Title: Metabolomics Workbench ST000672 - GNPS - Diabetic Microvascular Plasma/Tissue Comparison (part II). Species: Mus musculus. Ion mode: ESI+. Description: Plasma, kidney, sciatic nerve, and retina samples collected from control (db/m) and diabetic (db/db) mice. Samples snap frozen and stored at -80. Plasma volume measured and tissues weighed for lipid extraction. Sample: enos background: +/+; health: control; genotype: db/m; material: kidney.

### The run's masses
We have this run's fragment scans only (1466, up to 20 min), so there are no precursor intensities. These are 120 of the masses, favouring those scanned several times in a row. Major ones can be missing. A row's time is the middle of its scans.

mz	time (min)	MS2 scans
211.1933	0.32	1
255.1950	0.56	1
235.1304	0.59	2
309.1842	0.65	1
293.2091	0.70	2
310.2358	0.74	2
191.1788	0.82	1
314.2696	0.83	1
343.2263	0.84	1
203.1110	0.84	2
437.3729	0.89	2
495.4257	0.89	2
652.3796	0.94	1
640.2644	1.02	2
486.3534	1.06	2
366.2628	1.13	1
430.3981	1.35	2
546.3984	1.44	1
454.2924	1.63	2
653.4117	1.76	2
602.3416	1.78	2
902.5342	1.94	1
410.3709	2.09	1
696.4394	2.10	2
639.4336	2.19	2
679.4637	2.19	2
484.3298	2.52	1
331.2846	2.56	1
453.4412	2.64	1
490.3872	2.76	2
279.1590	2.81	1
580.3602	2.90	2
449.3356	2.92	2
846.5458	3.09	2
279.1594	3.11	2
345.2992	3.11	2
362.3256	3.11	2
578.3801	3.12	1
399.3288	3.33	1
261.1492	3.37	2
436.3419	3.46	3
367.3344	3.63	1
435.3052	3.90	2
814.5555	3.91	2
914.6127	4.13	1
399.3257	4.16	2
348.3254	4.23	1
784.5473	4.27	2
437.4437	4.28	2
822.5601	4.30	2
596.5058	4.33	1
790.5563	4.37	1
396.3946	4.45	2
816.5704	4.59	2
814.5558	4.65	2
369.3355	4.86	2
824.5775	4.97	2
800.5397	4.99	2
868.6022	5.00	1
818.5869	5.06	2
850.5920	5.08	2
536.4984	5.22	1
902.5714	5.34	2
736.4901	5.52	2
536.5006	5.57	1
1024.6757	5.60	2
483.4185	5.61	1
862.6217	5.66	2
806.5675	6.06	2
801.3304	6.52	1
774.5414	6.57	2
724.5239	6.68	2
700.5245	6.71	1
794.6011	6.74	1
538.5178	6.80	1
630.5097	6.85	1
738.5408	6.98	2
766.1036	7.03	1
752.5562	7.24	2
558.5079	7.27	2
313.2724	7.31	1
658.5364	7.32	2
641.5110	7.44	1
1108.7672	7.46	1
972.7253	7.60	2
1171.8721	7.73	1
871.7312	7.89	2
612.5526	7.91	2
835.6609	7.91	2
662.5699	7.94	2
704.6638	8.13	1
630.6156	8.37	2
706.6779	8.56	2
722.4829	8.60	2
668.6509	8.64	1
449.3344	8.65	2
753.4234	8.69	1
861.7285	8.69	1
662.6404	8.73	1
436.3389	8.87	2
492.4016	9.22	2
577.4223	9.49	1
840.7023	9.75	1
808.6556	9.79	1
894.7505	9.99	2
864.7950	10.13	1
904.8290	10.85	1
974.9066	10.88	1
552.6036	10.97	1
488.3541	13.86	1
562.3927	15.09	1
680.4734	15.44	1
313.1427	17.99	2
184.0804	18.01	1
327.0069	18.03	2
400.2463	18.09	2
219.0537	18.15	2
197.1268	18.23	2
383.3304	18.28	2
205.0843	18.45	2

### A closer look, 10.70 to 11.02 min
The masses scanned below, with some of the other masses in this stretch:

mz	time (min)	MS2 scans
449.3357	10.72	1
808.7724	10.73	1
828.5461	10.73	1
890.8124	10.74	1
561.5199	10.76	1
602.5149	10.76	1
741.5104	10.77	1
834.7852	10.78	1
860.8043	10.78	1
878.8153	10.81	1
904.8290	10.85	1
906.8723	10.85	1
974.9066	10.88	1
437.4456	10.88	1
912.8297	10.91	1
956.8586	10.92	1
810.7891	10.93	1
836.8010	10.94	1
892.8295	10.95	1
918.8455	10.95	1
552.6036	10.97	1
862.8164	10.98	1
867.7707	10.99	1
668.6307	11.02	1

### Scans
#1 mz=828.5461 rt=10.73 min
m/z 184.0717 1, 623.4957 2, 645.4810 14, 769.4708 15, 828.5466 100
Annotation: Ion formula C46H80NNaO8P+; adduct and structure open. (p = 0.92) Class: Glycerophospholipids.

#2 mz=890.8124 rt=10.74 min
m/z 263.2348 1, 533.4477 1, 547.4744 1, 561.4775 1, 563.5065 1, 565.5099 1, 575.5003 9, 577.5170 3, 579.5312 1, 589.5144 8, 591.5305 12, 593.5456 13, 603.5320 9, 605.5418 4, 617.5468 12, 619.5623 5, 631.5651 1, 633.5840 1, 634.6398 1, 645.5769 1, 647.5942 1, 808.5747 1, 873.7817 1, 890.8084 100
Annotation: Level 4: C56H108NO6+.
Annotated peaks: 890.8084 C56H108NO6+ precursor; 647.5942 C42H79O4+; 645.5769 C42H77O4+; 633.5840 C41H77O4+; 631.5651 C41H75O4+; 619.5623 C40H75O4+; 617.5468 C40H73O4+; 603.5320 C39H71O4+; 591.5305 C38H71O4+; 579.5312 C37H71O4+; 577.5170 C37H69O4+; 575.5003 C37H67O4+; 563.5065 C36H67O4+; 547.4744 C35H63O4+

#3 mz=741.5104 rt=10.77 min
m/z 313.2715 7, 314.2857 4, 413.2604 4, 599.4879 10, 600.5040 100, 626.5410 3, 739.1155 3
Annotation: Not annotated.

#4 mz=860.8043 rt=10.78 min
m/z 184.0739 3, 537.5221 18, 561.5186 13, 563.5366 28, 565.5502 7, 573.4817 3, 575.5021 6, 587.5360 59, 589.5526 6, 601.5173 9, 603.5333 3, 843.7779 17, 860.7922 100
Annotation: Ion C55H106NO5+, likely [M+NH4]+ of C55H102O5; structure open. (p = 0.98). Class: Glycerolipids.
Annotated peaks: 843.7779 C55H103O5+; 603.5333 C39H71O4+; 589.5526 C39H73O3+; 587.5360 C39H71O3+; 575.5021 C37H67O4+; 563.5366 C37H71O3+; 537.5221 C35H69O3+

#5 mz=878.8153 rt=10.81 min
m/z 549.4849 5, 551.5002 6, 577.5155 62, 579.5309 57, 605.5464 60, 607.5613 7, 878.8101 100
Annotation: triacylglycerol; TG 52:1; C55H104O6; [M+NH4]+.
Annotated peaks: 878.8101 C55H108NO6+ precursor; 605.5464 C39H73O4+; 579.5309 C37H71O4+; 577.5155 C37H69O4+; 551.5002 C35H67O4+; 549.4849 C35H65O4+

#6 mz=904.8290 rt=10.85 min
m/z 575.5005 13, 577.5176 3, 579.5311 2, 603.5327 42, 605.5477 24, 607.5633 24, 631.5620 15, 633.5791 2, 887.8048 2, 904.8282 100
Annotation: triacylglycerol; TG 54:2; C57H106O6; [M+NH4]+. Only the total of carbons and double bonds is known.
Annotated peaks: 904.8282 C57H110NO6+ precursor; 633.5791 C41H77O4+; 631.5620 C41H75O4+; 607.5633 C39H75O4+; 605.5477 C39H73O4+; 603.5327 C39H71O4+; 579.5311 C37H71O4+; 577.5176 C37H69O4+; 575.5005 C37H67O4+

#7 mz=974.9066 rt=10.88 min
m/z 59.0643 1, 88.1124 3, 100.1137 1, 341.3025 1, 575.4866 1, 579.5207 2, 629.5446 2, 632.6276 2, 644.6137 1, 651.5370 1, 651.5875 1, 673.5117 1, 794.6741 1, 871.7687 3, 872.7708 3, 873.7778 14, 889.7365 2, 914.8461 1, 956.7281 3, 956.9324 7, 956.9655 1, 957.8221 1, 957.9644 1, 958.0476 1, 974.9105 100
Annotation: Ion formula probably C62H120NO6+.

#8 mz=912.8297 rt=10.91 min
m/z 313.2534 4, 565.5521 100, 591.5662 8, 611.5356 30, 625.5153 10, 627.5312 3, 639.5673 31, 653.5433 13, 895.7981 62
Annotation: Ion formula C59H110NO5+; adduct and structure open. (p = 0.99). Class: Glycerolipids.
Annotated peaks: 639.5673 C43H75O3+; 611.5356 C41H71O3+; 565.5521 C37H73O3+; 313.2534 C22H33O+

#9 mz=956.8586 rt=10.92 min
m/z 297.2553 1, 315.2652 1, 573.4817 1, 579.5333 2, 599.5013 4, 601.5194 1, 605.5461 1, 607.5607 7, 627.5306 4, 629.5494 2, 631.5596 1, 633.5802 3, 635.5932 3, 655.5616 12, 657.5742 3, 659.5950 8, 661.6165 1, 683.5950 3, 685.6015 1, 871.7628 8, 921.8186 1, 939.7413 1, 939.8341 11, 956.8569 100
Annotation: Ion formula C61H114NO6+; adduct and structure open. (p = 1.00). Class: Glycerolipids.
Annotated peaks: 956.8569 C61H114NO6+ precursor; 939.8341 C61H111O6+; 683.5950 C45H79O4+; 661.6165 C43H81O4+; 659.5950 C43H79O4+; 655.5616 C43H75O4+; 635.5932 C41H79O4+; 633.5802 C41H77O4+; 629.5494 C41H73O4+; 627.5306 C41H71O4+; 605.5461 C39H73O4+; 601.5194 C39H69O4+; 599.5013 C39H67O4+; 579.5333 C37H71O4+

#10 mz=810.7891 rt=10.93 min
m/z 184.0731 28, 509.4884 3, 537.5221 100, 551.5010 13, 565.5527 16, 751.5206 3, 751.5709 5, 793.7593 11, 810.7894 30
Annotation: Ion formula probably C51H104NO5+.
Annotated peaks: 810.7894 C51H104NO5+ precursor; 793.7593 C51H101O5+; 565.5527 C37H73O3+; 537.5221 C35H69O3+

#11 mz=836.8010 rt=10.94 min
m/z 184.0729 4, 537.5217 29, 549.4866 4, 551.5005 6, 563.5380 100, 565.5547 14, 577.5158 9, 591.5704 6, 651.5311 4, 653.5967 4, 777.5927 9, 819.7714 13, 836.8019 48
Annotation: Ion formula probably C53H106NO5+.
Annotated peaks: 836.8019 C53H106NO5+ precursor; 591.5704 C39H75O3+; 565.5547 C37H73O3+; 563.5380 C37H71O3+; 551.5005 C35H67O4+; 537.5217 C35H69O3+

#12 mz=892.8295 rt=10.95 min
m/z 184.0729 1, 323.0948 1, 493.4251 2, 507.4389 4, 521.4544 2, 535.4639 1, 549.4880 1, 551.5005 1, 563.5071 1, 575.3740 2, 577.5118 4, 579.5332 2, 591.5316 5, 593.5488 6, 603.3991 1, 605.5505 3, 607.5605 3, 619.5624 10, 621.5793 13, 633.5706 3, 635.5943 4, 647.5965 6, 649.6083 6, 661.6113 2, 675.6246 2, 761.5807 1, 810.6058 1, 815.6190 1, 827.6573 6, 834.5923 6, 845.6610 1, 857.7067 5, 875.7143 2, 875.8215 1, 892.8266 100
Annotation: Ion formula C56H110NO6+; adduct and structure open. (p = 0.95). Class: Glycerolipids.
Annotated peaks: 892.8266 C56H110NO6+ precursor; 675.6246 C44H83O4+; 661.6113 C43H81O4+; 649.6083 C42H81O4+; 647.5965 C42H79O4+; 635.5943 C41H79O4+; 621.5793 C40H77O4+; 619.5624 C40H75O4+; 605.5505 C39H73O4+; 593.5488 C38H73O4+; 591.5316 C38H71O4+; 579.5332 C37H71O4+; 563.5071 C36H67O4+; 551.5005 C35H67O4+; 549.4880 C35H65O4+; 521.4544 C33H61O4+; 507.4389 C32H59O4+; 493.4251 C31H57O4+

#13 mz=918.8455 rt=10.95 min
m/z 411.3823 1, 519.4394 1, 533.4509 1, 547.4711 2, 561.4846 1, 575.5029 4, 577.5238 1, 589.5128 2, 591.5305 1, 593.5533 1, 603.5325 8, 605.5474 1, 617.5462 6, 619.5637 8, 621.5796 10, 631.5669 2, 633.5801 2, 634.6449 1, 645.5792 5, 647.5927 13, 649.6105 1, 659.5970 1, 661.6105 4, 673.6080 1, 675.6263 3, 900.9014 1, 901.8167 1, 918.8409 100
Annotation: Level 3: TG 55:2 | C58H108O6 | [M+NH4]+. Only the total of carbons and double bonds is known.
Annotated peaks: 918.8409 C58H112NO6+ precursor; 901.8167 C58H109O6+; 675.6263 C44H83O4+; 673.6080 C44H81O4+; 661.6105 C43H81O4+; 659.5970 C43H79O4+; 649.6105 C42H81O4+; 647.5927 C42H79O4+; 645.5792 C42H77O4+; 634.6449 C42H84NO2+; 633.5801 C41H77O4+; 631.5669 C41H75O4+; 621.5796 C40H77O4+; 619.5637 C40H75O4+; 617.5462 C40H73O4+; 605.5474 C39H73O4+; 603.5325 C39H71O4+; 593.5533 C38H73O4+; 591.5305 C38H71O4+; 577.5238 C37H69O4+; 575.5029 C37H67O4+; 561.4846 C36H65O4+; 547.4711 C35H63O4+; 519.4394 C33H59O4+

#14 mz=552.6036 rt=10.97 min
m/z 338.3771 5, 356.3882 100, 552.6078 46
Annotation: Ion formula C37H78NO+; adduct and structure open. (p = 1.00).
Annotated peaks: 552.6078 C37H78NO+ precursor; 356.3882 C23H50NO+; 338.3771 C23H48N+

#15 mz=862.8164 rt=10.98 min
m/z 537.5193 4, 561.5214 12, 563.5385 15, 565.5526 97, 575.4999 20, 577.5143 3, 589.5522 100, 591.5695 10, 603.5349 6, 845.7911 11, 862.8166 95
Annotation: Ion formula probably C55H108NO5+.
Annotated peaks: 862.8166 C55H108NO5+ precursor; 845.7911 C55H105O5+; 591.5695 C39H75O3+; 589.5522 C39H73O3+; 565.5526 C37H73O3+; 563.5385 C37H71O3+; 561.5214 C37H69O3+

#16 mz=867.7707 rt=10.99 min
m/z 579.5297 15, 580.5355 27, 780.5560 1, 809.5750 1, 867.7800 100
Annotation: Ion formula C55H104NaO5+; adduct and structure open. This ion alone may not settle the call.

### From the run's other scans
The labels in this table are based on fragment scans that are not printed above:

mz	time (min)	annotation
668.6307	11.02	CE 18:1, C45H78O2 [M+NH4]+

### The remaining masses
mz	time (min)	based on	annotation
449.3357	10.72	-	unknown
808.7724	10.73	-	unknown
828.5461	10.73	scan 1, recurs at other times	C46H80NNaO8P+ (perhaps background, or a peak's tail)
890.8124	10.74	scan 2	C56H108NO6+
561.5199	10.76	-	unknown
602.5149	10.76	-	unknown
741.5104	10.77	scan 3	unknown
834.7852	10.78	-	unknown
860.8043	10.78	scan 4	probably C55H102O5 [M+NH4]+
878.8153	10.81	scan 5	TG 52:1, C55H104O6 [M+NH4]+
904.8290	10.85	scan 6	TG 54:2, C57H106O6 [M+NH4]+
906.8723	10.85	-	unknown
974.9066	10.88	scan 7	tentatively C62H120NO6+
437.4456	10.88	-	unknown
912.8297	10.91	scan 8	C59H110NO5+
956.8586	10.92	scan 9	C61H114NO6+
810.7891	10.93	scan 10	tentatively C51H104NO5+
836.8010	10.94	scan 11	tentatively C53H106NO5+
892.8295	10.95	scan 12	C56H110NO6+
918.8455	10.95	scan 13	TG 55:2, C58H108O6 [M+NH4]+
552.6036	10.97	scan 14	C37H78NO+
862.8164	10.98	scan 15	tentatively C55H108NO5+
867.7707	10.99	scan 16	probably C55H104NaO5+